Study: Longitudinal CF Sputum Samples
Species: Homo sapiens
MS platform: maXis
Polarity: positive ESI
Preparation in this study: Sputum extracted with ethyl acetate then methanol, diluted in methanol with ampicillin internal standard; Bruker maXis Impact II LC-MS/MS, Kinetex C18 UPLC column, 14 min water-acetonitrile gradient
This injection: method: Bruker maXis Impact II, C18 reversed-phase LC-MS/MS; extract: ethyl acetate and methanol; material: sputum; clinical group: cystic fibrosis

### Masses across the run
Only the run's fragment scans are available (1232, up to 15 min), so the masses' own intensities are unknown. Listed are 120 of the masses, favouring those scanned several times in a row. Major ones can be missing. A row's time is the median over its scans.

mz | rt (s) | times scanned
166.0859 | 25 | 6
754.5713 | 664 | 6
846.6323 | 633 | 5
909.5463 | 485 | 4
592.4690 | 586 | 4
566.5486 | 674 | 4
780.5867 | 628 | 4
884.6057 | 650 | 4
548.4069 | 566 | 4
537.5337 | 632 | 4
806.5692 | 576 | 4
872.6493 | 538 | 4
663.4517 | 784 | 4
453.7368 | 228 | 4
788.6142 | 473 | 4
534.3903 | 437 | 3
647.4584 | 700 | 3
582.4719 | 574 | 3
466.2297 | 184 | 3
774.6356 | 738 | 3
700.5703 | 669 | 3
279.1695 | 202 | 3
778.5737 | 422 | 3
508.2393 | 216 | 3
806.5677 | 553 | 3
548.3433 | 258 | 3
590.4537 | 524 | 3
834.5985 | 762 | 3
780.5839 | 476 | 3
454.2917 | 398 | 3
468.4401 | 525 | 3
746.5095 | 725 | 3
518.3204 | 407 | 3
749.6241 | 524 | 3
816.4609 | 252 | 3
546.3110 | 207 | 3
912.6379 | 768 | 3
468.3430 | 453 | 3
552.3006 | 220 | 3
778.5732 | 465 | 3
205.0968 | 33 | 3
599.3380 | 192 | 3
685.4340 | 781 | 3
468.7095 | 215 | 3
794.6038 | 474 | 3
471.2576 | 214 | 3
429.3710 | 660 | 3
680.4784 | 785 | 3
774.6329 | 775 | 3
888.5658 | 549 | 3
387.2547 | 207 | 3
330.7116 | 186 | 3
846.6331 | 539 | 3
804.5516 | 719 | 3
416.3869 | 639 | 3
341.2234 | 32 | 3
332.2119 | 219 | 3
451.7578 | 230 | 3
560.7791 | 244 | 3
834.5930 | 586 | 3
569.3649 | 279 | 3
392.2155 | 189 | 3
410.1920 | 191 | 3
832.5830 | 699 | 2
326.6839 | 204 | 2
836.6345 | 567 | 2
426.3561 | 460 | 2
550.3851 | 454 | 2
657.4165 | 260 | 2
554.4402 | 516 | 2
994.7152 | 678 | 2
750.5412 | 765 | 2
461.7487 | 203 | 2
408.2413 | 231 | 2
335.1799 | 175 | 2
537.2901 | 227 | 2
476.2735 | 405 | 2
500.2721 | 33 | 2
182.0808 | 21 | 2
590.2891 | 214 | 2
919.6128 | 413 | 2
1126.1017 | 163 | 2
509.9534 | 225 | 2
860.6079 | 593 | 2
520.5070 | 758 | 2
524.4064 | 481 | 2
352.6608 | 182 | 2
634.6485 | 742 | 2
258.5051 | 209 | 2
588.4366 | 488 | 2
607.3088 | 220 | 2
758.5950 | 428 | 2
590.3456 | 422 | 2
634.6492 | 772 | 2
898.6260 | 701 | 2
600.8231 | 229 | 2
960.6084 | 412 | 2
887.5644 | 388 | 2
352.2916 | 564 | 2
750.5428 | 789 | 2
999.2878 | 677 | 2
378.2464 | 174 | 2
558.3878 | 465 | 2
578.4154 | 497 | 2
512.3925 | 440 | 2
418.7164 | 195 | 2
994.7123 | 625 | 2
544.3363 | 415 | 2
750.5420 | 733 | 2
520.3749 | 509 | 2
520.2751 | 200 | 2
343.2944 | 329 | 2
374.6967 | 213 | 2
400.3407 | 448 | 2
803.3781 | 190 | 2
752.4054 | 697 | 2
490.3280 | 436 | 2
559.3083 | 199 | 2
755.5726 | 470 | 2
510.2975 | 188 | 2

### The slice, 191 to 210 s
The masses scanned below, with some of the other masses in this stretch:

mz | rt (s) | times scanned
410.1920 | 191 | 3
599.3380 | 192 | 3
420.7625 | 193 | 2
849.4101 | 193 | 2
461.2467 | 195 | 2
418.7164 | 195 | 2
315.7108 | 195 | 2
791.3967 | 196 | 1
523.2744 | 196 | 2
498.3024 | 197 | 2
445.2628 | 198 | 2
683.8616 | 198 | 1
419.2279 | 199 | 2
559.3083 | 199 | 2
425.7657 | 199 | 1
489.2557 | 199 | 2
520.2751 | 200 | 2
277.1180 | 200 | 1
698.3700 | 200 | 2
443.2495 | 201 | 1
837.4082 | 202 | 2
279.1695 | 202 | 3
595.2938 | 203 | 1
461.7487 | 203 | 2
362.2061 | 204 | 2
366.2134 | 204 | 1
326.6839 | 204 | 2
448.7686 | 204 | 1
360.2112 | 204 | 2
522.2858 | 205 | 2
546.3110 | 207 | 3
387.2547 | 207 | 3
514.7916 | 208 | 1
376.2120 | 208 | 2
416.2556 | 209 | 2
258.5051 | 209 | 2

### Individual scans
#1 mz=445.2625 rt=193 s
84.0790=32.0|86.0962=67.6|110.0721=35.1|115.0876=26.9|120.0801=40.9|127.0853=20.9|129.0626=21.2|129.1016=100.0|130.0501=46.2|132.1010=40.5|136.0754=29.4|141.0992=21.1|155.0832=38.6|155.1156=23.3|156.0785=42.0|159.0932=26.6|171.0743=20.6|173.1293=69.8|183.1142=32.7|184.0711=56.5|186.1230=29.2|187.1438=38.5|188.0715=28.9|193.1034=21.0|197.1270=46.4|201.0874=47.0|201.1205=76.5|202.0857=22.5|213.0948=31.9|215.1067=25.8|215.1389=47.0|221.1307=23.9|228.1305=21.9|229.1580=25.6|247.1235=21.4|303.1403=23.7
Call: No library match. No formula scored well. Fragments with one fitting formula: 130.0501 C5H8NO3+, 120.0801 C8H10N+, 86.0962 C5H12N+. Commonly read as 120.0801 (phenylalanine immonium), though other structures fit.

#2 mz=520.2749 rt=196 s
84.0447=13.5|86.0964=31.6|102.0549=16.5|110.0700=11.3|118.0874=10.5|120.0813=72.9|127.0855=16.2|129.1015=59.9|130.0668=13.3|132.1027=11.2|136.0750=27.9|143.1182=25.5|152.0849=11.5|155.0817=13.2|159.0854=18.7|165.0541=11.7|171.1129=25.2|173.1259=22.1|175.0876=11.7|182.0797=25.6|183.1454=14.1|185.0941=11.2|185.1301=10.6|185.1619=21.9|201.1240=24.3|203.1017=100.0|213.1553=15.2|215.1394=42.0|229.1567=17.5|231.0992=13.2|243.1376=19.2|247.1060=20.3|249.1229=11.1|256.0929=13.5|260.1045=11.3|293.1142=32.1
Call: Ion formula probably C25H38N5O7+. A better scan would help confirm this. Confidence 0.76.
Candidates for C25H37N5O7 [M+H]+, with the chance of each:
0.10 CCOC(=O)C(NC(=O)CNC(=O)C(Cc1ccccc1)NC(=O)C(CC(C)C)NC(=O)CN)C(C)=O
0.04 CCC(C)C(NC(=O)C(CC(C)C)NC(=O)O)C(=O)C(=O)NCC(=O)NC(Cc1ccccc1)C(N)=O
0.86 not listed
Peak formulas, by exact mass:
84.0447 = C4H6NO+
86.0964 = C5H12N+
102.0549 = C4H8NO2+
120.0813 = C8H10N+
127.0855 = C6H11N2O+
129.1015 = C6H13N2O+
136.0750 = C8H10NO+
143.1182 = C7H15N2O+
155.0817 = C7H11N2O2+
165.0541 = C9H9O3+
171.1129 = C8H15N2O2+
185.0941 = C11H11N3+•
201.1240 = C9H17N2O3+
203.1017 = C8H15N2O4+
215.1394 = C10H19N2O3+
231.0992 = C12H13N3O2+•
243.1376 = C16H19O2+
249.1229 = C13H17N2O3+
256.0929 = C10H14N3O5+
293.1142 = C14H17N2O5+

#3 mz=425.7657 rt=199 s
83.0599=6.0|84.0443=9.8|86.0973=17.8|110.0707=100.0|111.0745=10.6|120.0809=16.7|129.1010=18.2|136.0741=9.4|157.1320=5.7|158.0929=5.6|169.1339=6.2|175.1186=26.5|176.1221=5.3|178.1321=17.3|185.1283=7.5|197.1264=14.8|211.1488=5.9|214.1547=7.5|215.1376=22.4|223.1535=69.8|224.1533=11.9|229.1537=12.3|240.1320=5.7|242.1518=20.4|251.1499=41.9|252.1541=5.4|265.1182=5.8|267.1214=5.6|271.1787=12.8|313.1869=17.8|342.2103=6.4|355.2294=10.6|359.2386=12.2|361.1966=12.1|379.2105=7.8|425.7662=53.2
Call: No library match. No formula scored well. Fragments with one fitting formula: 169.1339 C9H17N2O+, 120.0809 C8H10N+, 110.0707 C5H8N3+, 84.0443 C4H6NO+, 83.0599 C4H7N2+. Commonly read as 120.0809 (phenylalanine immonium), 110.0707 (histidine immonium), though other structures fit.

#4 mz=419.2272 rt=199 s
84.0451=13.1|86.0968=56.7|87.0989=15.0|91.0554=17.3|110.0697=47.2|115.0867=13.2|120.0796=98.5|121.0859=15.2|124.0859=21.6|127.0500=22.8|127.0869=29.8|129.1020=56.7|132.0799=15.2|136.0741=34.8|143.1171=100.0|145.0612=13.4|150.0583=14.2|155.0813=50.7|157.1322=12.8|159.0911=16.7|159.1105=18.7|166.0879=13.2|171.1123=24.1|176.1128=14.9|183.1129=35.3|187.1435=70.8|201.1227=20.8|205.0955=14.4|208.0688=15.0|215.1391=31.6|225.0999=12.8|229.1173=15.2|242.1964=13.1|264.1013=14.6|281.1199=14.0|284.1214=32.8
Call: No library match. No formula scored well. Fragments with one fitting formula: 159.0911 C10H11N2+, 132.0799 C9H10N+, 129.1020 C6H13N2O+, 127.0869 C6H11N2O+, 127.0500 C5H7N2O2+, 124.0859 C6H10N3+, 120.0796 C8H10N+, 115.0867 C5H11N2O+, 86.0968 C5H12N+, 84.0451 C4H6NO+. Commonly read as 159.0911 (tryptophan immonium), 120.0796 (phenylalanine immonium), 86.0968 (leucine or isoleucine immonium), though other structures fit.

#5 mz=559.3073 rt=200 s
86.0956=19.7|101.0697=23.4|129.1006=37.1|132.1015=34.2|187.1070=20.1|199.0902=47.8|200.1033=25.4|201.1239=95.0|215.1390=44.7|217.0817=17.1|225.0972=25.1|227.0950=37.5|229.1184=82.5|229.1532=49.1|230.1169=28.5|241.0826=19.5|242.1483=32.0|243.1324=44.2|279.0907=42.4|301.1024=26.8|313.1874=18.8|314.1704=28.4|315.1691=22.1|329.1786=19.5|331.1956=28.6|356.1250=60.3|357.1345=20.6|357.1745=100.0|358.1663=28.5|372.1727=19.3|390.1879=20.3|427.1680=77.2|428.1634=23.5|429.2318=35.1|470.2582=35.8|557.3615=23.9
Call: Ion formula probably C24H43N6O9+. A better scan would help confirm this. Confidence 0.73.
Peak formulas, by exact mass:
86.0956 = C5H12N+
101.0697 = C4H9N2O+
132.1015 = C6H14NO2+
187.1070 = C8H15N2O3+
200.1033 = C8H14N3O3+
201.1239 = C9H17N2O3+
215.1390 = C10H19N2O3+
229.1532 = C11H21N2O3+
230.1169 = C14H16NO2+
242.1483 = C11H20N3O3+
243.1324 = C11H19N2O4+
279.0907 = C20H11N2+
314.1704 = C14H24N3O5+
331.1956 = C14H27N4O5+
357.1345 = C9H21N6O9+
357.1745 = C15H25N4O6+
372.1727 = C11H26N5O9+
470.2582 = C21H36N5O7+ (C3H7NO2 lost)

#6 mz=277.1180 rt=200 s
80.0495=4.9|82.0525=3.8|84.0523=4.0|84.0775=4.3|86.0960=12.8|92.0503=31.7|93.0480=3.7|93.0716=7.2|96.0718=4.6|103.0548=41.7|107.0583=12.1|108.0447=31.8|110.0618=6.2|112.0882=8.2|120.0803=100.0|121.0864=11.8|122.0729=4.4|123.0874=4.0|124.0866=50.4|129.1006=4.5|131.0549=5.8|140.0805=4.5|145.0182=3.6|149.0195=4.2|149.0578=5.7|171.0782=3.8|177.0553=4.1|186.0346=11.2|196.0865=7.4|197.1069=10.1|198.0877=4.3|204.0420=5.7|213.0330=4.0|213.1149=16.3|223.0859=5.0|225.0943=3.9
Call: Likely formula C14H16N2O4 ([M+H]+, ion C14H17N2O4+). Confidence 0.86.
Peak formulas, by exact mass:
80.0495 = C5H6N+
86.0960 = C5H12N+
103.0548 = C8H7+
108.0447 = C6H6NO+
120.0803 = C8H10N+
197.1069 = C13H13N2+ (CH4O4 lost)
223.0859 = C14H11N2O+ (3 H2O lost)

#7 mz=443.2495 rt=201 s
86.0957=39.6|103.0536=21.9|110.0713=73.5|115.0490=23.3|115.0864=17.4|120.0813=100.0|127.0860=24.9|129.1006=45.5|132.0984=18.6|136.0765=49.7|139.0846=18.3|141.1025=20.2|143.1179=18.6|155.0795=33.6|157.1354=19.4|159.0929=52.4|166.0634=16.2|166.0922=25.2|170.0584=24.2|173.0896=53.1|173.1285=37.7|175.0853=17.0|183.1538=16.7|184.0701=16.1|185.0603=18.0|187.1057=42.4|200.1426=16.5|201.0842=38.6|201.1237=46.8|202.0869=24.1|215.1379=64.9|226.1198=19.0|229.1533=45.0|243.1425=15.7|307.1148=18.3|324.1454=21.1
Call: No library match. No formula scored well. Fragments with one fitting formula: 143.1179 C7H15N2O+, 141.1025 C7H13N2O+, 120.0813 C8H10N+, 115.0864 C5H11N2O+, 115.0490 C4H7N2O2+, 103.0536 C8H7+, 86.0957 C5H12N+. Commonly read as 120.0813 (phenylalanine immonium), 86.0957 (leucine or isoleucine immonium), though other structures fit.

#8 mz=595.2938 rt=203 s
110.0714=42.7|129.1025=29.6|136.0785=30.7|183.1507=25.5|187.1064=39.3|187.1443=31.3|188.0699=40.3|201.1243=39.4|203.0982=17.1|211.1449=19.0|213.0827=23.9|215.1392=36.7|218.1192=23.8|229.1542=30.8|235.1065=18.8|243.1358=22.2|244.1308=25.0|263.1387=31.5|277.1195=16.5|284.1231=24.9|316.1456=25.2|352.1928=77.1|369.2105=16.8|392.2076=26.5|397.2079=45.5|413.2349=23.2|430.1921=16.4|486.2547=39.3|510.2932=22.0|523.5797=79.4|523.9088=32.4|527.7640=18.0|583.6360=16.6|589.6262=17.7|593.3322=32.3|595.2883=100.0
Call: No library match. No formula scored well. Fragments with one fitting formula: 129.1025 C6H13N2O+.

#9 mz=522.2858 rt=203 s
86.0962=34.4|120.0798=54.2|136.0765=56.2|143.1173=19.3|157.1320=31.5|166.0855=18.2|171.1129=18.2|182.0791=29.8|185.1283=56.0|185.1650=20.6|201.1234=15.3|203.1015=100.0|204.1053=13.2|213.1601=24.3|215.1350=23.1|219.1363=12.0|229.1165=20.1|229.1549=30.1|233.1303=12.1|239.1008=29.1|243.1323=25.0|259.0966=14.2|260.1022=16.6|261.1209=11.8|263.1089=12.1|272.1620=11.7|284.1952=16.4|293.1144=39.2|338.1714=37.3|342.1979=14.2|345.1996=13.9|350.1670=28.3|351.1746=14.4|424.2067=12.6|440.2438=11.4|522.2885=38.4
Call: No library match. No formula scored well. Fragments with one fitting formula: 120.0798 C8H10N+, 86.0962 C5H12N+. Commonly read as 120.0798 (phenylalanine immonium), 86.0962 (leucine or isoleucine immonium), though other structures fit.

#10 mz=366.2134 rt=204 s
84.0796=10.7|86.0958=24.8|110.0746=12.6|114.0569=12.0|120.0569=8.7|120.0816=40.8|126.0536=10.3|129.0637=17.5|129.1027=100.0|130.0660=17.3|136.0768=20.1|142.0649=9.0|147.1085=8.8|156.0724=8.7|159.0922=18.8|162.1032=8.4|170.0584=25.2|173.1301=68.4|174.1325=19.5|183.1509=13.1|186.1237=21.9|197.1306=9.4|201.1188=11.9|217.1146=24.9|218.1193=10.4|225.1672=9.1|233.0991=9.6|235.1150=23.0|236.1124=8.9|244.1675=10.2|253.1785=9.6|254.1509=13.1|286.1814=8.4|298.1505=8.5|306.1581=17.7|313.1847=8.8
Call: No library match. No formula scored well. Fragments with one fitting formula: 142.0649 C10H8N+, 129.1027 C6H13N2O+, 86.0958 C5H12N+, 84.0796 C5H10N+. Commonly read as 86.0958 (leucine or isoleucine immonium), though other structures fit.

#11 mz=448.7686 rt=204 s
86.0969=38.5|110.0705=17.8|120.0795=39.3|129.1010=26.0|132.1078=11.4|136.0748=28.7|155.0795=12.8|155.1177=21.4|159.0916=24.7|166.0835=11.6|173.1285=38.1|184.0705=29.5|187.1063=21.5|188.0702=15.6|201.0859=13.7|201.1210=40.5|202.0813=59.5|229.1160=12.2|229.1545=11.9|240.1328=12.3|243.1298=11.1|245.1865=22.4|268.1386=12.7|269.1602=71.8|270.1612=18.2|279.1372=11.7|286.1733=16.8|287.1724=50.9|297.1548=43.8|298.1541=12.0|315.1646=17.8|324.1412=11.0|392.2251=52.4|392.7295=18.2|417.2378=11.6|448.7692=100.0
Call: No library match. No formula scored well. Fragments with one fitting formula: 155.1177 C8H15N2O+, 110.0705 C5H8N3+, 86.0969 C5H12N+. Commonly read as 110.0705 (histidine immonium), though other structures fit.

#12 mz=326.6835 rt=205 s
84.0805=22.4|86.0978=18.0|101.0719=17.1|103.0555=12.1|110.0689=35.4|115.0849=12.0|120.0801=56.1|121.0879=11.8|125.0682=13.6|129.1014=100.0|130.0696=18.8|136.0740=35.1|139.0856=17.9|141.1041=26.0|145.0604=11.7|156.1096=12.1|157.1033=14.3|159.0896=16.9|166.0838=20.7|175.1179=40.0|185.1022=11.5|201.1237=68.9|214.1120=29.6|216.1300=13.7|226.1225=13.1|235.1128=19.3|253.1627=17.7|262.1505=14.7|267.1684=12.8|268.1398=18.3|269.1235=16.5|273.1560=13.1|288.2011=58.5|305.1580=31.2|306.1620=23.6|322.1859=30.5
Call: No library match. No formula scored well. Fragments with one fitting formula: 120.0801 C8H10N+, 84.0805 C5H10N+. Commonly read as 120.0801 (phenylalanine immonium), 84.0805 (lysine or pipecolate immonium), though other structures fit.

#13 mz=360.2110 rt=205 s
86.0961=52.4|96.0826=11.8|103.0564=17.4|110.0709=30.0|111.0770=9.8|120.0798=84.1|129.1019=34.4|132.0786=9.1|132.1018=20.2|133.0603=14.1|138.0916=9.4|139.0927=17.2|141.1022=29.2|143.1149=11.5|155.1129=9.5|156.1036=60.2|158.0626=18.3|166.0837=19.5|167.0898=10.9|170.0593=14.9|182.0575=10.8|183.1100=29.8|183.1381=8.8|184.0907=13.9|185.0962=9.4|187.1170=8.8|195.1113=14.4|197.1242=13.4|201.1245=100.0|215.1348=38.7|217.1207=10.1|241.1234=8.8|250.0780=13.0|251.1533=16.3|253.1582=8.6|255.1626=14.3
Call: Ion formula probably C16H30N3O6+. A better scan would help confirm this.

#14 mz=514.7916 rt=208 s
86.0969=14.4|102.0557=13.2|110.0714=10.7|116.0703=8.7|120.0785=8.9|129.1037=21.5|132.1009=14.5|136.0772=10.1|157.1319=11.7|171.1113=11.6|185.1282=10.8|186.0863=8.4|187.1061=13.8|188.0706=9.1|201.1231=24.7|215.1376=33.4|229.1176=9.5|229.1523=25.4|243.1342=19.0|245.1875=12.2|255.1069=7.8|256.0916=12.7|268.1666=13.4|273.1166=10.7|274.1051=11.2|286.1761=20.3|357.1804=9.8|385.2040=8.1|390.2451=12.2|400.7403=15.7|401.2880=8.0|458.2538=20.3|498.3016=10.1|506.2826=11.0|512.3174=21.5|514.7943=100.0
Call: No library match. No formula scored well. Fragments with one fitting formula: 116.0703 C5H10NO2+, 86.0969 C5H12N+. Commonly read as 86.0969 (leucine or isoleucine immonium), though other structures fit.

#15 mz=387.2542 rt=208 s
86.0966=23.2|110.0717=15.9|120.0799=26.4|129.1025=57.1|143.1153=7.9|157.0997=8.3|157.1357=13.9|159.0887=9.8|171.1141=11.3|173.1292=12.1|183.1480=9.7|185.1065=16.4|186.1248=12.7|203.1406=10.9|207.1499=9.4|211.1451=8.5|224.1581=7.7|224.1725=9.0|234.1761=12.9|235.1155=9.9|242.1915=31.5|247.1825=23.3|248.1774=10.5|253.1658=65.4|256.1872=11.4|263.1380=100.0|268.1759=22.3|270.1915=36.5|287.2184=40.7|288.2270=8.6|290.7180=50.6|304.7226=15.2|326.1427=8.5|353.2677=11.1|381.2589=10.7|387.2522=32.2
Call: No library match. No formula scored well. Neutral losses: H2S to 353.2677. Fragments with one fitting formula: 129.1025 C6H13N2O+, 120.0799 C8H10N+, 86.0966 C5H12N+. Commonly read as 120.0799 (phenylalanine immonium), 86.0966 (leucine or isoleucine immonium), though other structures fit.

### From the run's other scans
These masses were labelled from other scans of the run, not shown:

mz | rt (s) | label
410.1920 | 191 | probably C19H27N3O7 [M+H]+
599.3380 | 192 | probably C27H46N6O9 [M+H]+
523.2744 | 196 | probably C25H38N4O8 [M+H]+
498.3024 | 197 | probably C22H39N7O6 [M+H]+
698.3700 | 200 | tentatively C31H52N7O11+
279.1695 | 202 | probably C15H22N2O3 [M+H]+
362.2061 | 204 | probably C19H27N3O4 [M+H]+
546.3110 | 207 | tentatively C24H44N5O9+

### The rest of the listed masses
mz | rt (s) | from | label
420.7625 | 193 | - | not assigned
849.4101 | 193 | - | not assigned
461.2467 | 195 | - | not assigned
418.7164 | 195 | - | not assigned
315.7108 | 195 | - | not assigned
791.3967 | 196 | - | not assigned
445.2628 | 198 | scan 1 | not assigned
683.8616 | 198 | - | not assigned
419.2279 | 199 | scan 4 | not assigned
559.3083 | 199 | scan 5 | tentatively C24H43N6O9+
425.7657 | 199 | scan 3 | not assigned
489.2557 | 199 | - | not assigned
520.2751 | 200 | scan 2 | tentatively C25H38N5O7+
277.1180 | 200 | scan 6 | probably C14H16N2O4 [M+H]+
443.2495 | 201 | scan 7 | not assigned
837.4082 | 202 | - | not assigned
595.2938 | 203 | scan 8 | not assigned
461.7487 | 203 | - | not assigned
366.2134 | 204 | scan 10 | not assigned
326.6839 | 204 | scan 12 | not assigned
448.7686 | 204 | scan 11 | not assigned
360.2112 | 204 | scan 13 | tentatively C16H30N3O6+
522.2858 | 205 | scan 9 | not assigned
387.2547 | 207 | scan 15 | not assigned
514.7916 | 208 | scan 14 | not assigned
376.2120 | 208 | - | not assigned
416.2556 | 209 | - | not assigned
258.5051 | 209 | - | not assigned